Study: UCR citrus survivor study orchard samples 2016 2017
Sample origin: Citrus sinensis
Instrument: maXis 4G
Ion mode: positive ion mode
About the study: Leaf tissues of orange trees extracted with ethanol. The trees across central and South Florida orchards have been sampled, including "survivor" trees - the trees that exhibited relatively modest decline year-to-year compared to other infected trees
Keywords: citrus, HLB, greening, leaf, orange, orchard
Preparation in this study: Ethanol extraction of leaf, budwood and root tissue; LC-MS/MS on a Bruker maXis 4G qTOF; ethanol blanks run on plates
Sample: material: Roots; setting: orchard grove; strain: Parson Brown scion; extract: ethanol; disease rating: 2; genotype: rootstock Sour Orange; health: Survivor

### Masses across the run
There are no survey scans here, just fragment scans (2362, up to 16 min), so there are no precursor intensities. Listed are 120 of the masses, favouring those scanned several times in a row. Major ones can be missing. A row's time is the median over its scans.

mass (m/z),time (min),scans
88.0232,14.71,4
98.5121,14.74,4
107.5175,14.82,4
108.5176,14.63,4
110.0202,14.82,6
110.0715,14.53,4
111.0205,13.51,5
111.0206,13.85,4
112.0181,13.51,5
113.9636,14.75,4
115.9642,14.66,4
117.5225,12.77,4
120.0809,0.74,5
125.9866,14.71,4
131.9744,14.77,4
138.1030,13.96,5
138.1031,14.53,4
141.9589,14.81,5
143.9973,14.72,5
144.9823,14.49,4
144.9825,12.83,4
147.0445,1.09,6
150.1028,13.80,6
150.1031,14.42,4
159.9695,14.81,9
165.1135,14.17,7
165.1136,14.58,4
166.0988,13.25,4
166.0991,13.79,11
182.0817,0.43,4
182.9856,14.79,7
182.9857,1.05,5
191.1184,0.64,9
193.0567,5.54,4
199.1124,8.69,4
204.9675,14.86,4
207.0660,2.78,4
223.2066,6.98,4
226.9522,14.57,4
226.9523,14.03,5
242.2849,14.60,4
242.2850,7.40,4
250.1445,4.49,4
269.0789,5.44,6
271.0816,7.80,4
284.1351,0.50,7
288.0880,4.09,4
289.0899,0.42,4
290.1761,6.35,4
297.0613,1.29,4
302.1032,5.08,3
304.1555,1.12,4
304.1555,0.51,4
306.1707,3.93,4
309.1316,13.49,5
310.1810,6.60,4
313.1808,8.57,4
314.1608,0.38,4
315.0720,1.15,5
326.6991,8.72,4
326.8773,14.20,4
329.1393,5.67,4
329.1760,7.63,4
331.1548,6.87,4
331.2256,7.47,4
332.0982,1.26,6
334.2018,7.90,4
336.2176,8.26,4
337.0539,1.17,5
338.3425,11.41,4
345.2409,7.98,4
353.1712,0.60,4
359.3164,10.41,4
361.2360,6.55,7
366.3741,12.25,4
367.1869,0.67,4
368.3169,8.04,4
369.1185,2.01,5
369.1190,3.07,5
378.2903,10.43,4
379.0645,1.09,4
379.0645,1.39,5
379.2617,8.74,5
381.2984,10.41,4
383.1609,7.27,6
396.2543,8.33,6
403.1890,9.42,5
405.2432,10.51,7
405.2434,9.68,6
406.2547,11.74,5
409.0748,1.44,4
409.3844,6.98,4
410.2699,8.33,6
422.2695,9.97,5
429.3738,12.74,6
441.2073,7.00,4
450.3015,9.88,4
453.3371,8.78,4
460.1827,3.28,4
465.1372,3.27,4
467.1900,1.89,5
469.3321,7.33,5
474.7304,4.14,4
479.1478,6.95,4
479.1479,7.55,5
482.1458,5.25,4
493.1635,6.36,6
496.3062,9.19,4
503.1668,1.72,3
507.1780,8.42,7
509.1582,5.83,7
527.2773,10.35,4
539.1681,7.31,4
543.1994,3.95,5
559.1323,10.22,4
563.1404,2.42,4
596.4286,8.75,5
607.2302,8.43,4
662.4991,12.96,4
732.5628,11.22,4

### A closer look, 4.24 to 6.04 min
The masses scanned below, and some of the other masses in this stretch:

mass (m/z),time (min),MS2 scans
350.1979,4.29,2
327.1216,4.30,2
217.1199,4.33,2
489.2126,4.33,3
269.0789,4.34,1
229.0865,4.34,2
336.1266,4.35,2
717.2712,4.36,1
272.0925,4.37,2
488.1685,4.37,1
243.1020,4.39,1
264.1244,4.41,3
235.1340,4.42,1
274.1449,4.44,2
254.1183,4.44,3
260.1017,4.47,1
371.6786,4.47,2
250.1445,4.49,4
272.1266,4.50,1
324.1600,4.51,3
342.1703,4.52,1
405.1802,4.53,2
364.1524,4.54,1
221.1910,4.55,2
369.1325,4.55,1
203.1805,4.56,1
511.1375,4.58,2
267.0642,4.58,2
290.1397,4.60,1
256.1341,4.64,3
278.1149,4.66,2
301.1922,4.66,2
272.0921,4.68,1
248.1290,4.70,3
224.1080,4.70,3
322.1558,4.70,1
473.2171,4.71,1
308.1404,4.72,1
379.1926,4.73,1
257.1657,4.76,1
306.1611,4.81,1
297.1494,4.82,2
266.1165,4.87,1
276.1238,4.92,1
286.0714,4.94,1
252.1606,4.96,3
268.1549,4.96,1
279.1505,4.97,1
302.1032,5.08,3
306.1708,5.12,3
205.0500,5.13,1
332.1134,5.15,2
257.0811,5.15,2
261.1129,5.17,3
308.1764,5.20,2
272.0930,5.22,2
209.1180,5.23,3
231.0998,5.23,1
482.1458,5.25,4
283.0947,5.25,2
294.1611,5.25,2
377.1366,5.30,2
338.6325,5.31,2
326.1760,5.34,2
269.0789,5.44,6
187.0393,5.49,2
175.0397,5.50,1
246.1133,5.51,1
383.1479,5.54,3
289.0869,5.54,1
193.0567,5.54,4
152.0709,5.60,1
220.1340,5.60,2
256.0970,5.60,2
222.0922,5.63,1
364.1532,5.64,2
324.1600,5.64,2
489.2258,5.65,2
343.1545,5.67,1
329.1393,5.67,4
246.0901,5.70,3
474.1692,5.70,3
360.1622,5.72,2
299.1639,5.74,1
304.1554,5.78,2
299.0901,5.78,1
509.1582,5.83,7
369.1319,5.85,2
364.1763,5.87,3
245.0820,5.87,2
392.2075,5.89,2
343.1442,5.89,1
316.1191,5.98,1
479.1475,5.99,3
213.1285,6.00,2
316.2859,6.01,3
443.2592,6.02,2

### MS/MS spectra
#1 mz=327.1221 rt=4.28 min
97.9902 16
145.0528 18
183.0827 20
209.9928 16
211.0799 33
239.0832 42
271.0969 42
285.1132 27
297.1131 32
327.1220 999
No confident match or formula.

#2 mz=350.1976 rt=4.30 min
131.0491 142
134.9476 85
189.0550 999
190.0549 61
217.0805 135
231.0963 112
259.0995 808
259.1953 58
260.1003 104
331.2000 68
Best ion formula, uncertain: C19H28NO5+.

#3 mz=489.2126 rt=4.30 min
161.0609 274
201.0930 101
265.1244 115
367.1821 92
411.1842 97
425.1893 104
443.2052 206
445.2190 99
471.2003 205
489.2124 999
Best ion formula, uncertain: C26H33O9+. This scan alone may not settle the call.

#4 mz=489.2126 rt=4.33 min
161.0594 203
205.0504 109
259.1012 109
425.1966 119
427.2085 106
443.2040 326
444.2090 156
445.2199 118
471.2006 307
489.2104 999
Best ion formula, uncertain: C26H33O9+. This scan alone may not settle the call.

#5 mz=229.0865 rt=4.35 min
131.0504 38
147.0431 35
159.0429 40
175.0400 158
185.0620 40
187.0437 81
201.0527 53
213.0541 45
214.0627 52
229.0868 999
Ion formula C14H13O3+; adduct and structure open. This scan alone may not settle the call.

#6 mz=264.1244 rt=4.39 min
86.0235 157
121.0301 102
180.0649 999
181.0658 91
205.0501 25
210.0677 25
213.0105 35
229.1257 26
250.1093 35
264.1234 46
Best ion formula, uncertain: C14H18NO4+. This scan alone may not settle the call.

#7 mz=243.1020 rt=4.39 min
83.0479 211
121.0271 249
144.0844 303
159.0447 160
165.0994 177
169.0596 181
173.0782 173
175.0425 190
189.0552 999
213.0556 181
Unassigned.

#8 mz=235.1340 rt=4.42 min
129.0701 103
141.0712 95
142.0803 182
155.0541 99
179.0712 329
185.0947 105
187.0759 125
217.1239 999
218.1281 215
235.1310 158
Ion formula C14H19O3+; adduct and structure open. This scan alone may not settle the call.

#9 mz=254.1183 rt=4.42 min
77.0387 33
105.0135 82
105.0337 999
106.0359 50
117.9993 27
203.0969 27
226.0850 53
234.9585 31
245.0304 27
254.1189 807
Ion formula C16H16NO2+; adduct and structure open. This scan alone may not settle the call. Estimated probability 0.97.
Annotated peaks:
m/z 254.1189 precursor
m/z 105.0337 C7H5O+

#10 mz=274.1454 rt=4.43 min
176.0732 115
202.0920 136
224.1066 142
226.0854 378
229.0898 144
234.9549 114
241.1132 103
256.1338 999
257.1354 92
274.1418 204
Likely formula C16H19NO3 ([M+H]+, ion C16H20NO3+). This scan alone may not settle the call. Estimated probability 0.91.
Candidates for C16H19NO3 [M+H]+, with the chance of each:
COc1c(C=CC(C)(C)O)c(=O)n(C)c2ccccc12 0.40
none of these 0.60
Annotated peaks:
m/z 274.1418 precursor
m/z 256.1338 C16H18NO2+ (H2O lost)
m/z 224.1066 C15H14NO+

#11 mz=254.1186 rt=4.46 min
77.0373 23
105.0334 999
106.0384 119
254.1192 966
Ion formula C16H16NO2+; adduct and structure open. Estimated probability 0.98.
Annotated peaks:
m/z 254.1192 precursor
m/z 105.0334 C7H5O+

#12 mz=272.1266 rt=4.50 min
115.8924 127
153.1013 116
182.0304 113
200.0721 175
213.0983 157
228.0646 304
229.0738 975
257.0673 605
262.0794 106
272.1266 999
Ion formula C14H19NNaO3+; adduct and structure open. Another ion of the same compound would help confirm this.

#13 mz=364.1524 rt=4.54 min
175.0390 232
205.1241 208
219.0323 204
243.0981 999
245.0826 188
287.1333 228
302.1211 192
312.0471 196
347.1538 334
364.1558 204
Best ion formula, uncertain: C20H23NNaO4+. This scan alone may not settle the call. Much of the strong signal is not assigned to this ion.

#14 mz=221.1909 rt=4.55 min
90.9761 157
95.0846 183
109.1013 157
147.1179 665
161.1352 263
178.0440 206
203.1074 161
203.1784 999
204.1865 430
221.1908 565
Ion formula C15H25O+; adduct and structure open.

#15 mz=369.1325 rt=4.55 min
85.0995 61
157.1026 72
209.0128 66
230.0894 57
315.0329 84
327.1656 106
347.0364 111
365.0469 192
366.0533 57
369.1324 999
Best ion formula, uncertain: C19H22NaO6+. Another ion of the same compound would help confirm this.

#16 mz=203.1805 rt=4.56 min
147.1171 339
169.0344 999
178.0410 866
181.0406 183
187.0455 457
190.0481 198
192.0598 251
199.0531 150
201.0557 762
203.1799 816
Best ion formula, uncertain: C15H23+. This scan alone may not settle the call. Much of the strong signal is not assigned to this ion.

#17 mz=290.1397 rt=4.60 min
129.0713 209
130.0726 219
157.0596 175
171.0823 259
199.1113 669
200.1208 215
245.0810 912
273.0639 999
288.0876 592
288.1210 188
Best ion formula, uncertain: C16H20NO4+. Much of the strong signal is not assigned to this ion.

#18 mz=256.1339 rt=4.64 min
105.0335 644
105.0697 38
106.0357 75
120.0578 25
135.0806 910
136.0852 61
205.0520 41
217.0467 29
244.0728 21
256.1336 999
Ion formula C16H18NO2+; adduct and structure open. Estimated probability 1.00. Class: Benzene and substituted derivatives.
Annotated peaks:
m/z 256.1336 precursor
m/z 135.0806 C9H11O+
m/z 105.0697 C8H9+
m/z 105.0335 C7H5O+

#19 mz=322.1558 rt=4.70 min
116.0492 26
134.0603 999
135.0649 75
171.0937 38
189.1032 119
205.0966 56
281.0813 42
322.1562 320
Likely formula C19H19N3O2 ([M+H]+, ion C19H20N3O2+). Estimated probability 0.96.
Candidates for C19H19N3O2 [M+H]+, with the chance of each:
CNc1ccccc1C(=O)N1CCOC(c2cccc(C#N)c2)C1 (in silico) 0.13
none of these 0.87
Annotated peaks:
m/z 322.1562 precursor
m/z 189.1032 C11H13N2O+
m/z 134.0603 C8H8NO+

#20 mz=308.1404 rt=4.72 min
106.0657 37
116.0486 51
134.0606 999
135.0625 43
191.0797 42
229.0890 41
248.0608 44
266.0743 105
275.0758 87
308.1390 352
Likely formula C18H17N3O2 ([M+H]+, ion C18H18N3O2+). Estimated probability 0.95.
Candidates for C18H17N3O2 [M+H]+, with the chance of each:
Anitrazafen, COc1ccc(-c2nnc(C)nc2-c2ccc(OC)cc2)cc1 0.37
CNc1ccccc1C(=O)NCC(=O)c1c[nH]c2ccccc12 (in silico) 0.07
none of these 0.56
Annotated peaks:
m/z 308.1390 precursor
m/z 134.0606 C8H8NO+

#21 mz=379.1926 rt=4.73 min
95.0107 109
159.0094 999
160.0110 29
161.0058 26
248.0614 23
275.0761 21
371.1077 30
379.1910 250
Candidate ion formulas, none certain: C19H32NaO4S+, score 0.32.

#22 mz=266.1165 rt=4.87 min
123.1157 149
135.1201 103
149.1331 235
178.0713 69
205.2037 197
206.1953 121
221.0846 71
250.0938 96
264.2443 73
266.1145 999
Ion formula C15H17NNaO2+; adduct and structure open. Another ion of the same compound would help confirm this.

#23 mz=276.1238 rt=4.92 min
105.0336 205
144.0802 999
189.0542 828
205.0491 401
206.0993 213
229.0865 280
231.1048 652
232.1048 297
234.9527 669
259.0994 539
Best ion formula, uncertain: C15H18NO4+.

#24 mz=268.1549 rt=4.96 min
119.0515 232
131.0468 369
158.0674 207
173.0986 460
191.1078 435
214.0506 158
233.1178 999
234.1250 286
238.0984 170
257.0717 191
Best ion formula, uncertain: C14H22NO4+. Much of the strong signal is not assigned to this ion.

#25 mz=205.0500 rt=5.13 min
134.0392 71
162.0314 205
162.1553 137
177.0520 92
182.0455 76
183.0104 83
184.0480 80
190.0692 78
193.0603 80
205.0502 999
Ion formula C11H9O4+; adduct and structure open. Possibly formed in the source.

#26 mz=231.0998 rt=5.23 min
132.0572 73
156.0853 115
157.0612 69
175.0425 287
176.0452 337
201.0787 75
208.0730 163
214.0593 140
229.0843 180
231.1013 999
Small ions: 157.0612 C6H9N2O3+.

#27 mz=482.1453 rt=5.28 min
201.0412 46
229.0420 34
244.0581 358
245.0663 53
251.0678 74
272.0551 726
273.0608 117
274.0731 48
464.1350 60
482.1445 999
Likely formula C25H23NO9 ([M+H]+, ion C25H24NO9+). Estimated probability 0.92.
Annotated peaks:
m/z 482.1445 precursor
m/z 464.1350 C25H22NO8+ (H2O lost)
m/z 272.0551 C14H10NO5+
m/z 245.0663 C10H13O7+
m/z 244.0581 C10H12O7+•

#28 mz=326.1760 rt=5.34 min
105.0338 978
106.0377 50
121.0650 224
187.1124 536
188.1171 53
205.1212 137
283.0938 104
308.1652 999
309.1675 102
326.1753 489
Likely formula C20H23NO3 ([M+H]+, ion C20H24NO3+). Estimated probability 0.93.
Annotated peaks:
m/z 326.1753 precursor
m/z 308.1652 C20H22NO2+ (H2O lost)
m/z 187.1124 C13H15O+
m/z 121.0650 C8H9O+
m/z 105.0338 C7H5O+

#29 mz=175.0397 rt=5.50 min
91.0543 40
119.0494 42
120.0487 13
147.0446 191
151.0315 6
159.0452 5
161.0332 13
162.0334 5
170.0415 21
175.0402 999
Ion formula C10H7O3+; adduct and structure open. Estimated probability 1.00.
Annotated peaks:
m/z 175.0402 precursor
m/z 147.0446 C9H7O2+ (CO lost)
m/z 119.0494 C8H7O+ (C2O2 lost)
m/z 91.0543 C7H7+ (C3O3 lost)

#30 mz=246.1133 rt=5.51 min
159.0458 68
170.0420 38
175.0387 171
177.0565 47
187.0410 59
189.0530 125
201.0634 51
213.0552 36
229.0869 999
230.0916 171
Ion formula C14H16NO3+; adduct and structure open. Another ion of the same compound would help confirm this. Estimated probability 0.97.
Annotated peaks:
m/z 229.0869 C14H13O3+ (NH3 lost)
m/z 175.0387 C10H7O3+ (C4H9N lost)

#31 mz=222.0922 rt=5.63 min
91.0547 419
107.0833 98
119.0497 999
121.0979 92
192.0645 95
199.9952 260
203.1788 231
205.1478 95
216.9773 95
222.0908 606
Best ion formula, uncertain: C15H12NO+. Estimated probability 0.66.
Annotated peaks:
m/z 222.0908 precursor
m/z 119.0497 C8H7O+
m/z 91.0547 C7H7+

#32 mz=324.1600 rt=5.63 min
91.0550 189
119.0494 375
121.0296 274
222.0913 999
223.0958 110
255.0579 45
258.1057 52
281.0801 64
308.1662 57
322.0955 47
Candidate ion formulas, none certain: C20H22NO3+, score 0.10.

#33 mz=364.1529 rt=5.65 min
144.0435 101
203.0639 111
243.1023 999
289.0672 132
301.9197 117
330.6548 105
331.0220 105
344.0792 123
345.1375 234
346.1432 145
Best ion formula, uncertain: C20H23NNaO4+.

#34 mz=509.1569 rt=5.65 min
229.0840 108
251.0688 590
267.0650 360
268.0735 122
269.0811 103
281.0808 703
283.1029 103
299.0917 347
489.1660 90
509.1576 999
Formula only (level 4): C19H21FN8O8, [M+H]+.
Annotated peaks:
m/z 509.1576 precursor
m/z 283.1029 C9H13N7O4+•
m/z 268.0735 C11H11FN3O4+

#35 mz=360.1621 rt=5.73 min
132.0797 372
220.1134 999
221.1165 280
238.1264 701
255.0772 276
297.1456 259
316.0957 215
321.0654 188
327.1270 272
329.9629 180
Unassigned.

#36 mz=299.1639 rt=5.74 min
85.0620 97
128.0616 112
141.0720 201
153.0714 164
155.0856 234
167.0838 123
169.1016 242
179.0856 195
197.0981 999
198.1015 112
Small ions: 169.1016 C13H13+, 155.0856 C12H11+.

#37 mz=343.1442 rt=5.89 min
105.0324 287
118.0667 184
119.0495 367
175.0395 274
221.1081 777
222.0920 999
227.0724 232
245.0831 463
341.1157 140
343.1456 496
Best ion formula, uncertain: C22H19N2O2+. This scan alone may not settle the call. Estimated probability 0.66.
Annotated peaks:
m/z 343.1456 precursor
m/z 245.0831 C17H11NO+•
m/z 227.0724 C17H9N+•
m/z 222.0920 C15H12NO+
m/z 221.1081 C15H13N2+
m/z 119.0495 C8H7O+

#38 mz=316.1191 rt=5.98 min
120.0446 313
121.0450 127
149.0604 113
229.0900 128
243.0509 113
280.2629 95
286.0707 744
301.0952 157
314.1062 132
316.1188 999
Best ion formula, uncertain: C17H18NO5+. Estimated probability 0.84.
Annotated peaks:
m/z 316.1188 precursor
m/z 301.0952 C16H15NO5+•
m/z 286.0707 C15H12NO5+ (C2H6 lost)
m/z 149.0604 C9H9O2+
m/z 120.0446 C7H6NO+

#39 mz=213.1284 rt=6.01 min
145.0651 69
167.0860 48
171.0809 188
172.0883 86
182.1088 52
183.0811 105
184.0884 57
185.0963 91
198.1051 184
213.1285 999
Ion formula C15H17O+; adduct and structure open. Estimated probability 1.00.
Annotated peaks:
m/z 213.1285 precursor
m/z 198.1051 C14H14O+•
m/z 185.0963 C13H13O+ (C2H4 lost)
m/z 184.0884 C13H12O+•
m/z 183.0811 C13H11O+ (C2H6 lost)
m/z 182.1088 C14H14+•
m/z 172.0883 C12H12O+•
m/z 171.0809 C12H11O+ (C3H6 lost)
m/z 167.0860 C13H11+ (C2H6O lost)
m/z 145.0651 C10H9O+ (C5H8 lost)

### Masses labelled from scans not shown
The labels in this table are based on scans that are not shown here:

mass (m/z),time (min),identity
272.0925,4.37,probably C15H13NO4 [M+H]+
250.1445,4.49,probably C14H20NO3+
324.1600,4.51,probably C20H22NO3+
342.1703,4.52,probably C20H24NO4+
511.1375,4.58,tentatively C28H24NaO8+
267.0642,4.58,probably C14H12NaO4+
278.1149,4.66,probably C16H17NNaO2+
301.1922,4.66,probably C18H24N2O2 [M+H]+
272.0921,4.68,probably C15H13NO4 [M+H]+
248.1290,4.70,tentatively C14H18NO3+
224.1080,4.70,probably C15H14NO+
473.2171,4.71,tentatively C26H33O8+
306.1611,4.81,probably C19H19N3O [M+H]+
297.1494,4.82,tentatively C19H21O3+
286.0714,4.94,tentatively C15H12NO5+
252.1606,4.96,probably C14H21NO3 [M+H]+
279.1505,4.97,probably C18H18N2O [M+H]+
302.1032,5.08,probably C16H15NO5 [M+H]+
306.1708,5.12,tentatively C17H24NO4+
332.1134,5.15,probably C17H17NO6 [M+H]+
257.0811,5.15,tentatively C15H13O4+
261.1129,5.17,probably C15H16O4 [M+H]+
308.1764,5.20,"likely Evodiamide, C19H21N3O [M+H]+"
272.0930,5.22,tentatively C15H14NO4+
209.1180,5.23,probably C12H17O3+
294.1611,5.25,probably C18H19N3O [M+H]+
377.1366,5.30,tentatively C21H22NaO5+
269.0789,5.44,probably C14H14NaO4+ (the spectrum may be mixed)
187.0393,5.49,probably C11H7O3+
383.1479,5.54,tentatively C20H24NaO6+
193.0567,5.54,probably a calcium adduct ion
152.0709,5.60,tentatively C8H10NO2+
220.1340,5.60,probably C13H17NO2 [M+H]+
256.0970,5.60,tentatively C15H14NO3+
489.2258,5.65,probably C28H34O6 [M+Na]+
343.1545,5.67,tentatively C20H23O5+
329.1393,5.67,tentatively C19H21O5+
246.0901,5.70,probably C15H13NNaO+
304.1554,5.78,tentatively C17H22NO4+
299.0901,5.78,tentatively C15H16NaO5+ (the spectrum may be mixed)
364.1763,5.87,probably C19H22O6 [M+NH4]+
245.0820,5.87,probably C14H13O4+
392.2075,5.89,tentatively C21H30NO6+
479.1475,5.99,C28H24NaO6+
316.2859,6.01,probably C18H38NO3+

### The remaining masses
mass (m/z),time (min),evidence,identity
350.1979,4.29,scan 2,tentatively C19H28NO5+
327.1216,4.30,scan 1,unassigned
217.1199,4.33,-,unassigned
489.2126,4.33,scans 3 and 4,tentatively C26H33O9+
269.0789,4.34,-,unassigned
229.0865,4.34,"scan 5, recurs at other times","probably C14H13O3+ (perhaps background, or a peak's tail)"
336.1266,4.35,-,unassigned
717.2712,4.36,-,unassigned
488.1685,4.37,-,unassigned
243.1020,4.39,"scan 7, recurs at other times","unassigned (perhaps background, or a peak's tail)"
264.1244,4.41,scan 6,tentatively C14H18NO4+
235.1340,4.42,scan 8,probably C14H19O3+
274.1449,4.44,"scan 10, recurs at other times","probably C16H19NO3 [M+H]+ (perhaps background, or a peak's tail)"
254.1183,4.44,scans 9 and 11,probably C16H16NO2+
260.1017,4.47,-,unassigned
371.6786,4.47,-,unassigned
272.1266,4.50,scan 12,probably C14H19NNaO3+
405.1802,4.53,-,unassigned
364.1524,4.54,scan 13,tentatively C20H23NNaO4+ (the spectrum may be mixed)
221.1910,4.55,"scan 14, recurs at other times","probably C15H25O+ (perhaps background, or a peak's tail)"
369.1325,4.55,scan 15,tentatively C19H22NaO6+
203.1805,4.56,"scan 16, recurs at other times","tentatively C15H23+ (the spectrum may be mixed) (perhaps background, or a peak's tail)"
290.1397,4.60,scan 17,tentatively C16H20NO4+ (the spectrum may be mixed)
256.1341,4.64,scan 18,C16H18NO2+
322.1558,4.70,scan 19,probably C19H19N3O2 [M+H]+
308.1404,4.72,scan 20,probably C18H17N3O2 [M+H]+
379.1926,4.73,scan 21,unassigned
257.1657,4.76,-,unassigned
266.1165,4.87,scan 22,probably C15H17NNaO2+
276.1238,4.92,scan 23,tentatively C15H18NO4+
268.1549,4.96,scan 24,tentatively C14H22NO4+ (the spectrum may be mixed)
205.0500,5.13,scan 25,probably C11H9O4+
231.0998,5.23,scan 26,unassigned
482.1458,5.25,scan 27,probably C25H23NO9 [M+H]+
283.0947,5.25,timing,probably [M+Na]+ of the molecule that gives 261.1129 (C15H16O4)
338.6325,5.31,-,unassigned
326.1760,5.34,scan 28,probably C20H23NO3 [M+H]+
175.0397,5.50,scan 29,C10H7O3+
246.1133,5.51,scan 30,probably C14H16NO3+
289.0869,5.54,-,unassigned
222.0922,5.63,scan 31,tentatively C15H12NO+
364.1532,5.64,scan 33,tentatively C20H23NNaO4+
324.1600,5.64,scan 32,unassigned
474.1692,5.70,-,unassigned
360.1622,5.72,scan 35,unassigned
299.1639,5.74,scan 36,unassigned
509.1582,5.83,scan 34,probably C19H21FN8O8 [M+H]+
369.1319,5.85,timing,probably [M+Na]+ of the molecule that gives 364.1763 (C19H22O6)
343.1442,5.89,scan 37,tentatively C22H19N2O2+
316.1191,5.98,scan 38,tentatively C17H18NO5+
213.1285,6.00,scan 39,C15H17O+
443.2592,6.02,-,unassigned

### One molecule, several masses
- At 5.17 min, 2 masses probably come from one molecule, C15H16O4: 261.1129 [M+H]+ and 283.0947 [M+Na]+.
- At 5.87 min, 2 masses probably come from one molecule, C19H22O6: 364.1763 [M+NH4]+ and 369.1319 [M+Na]+.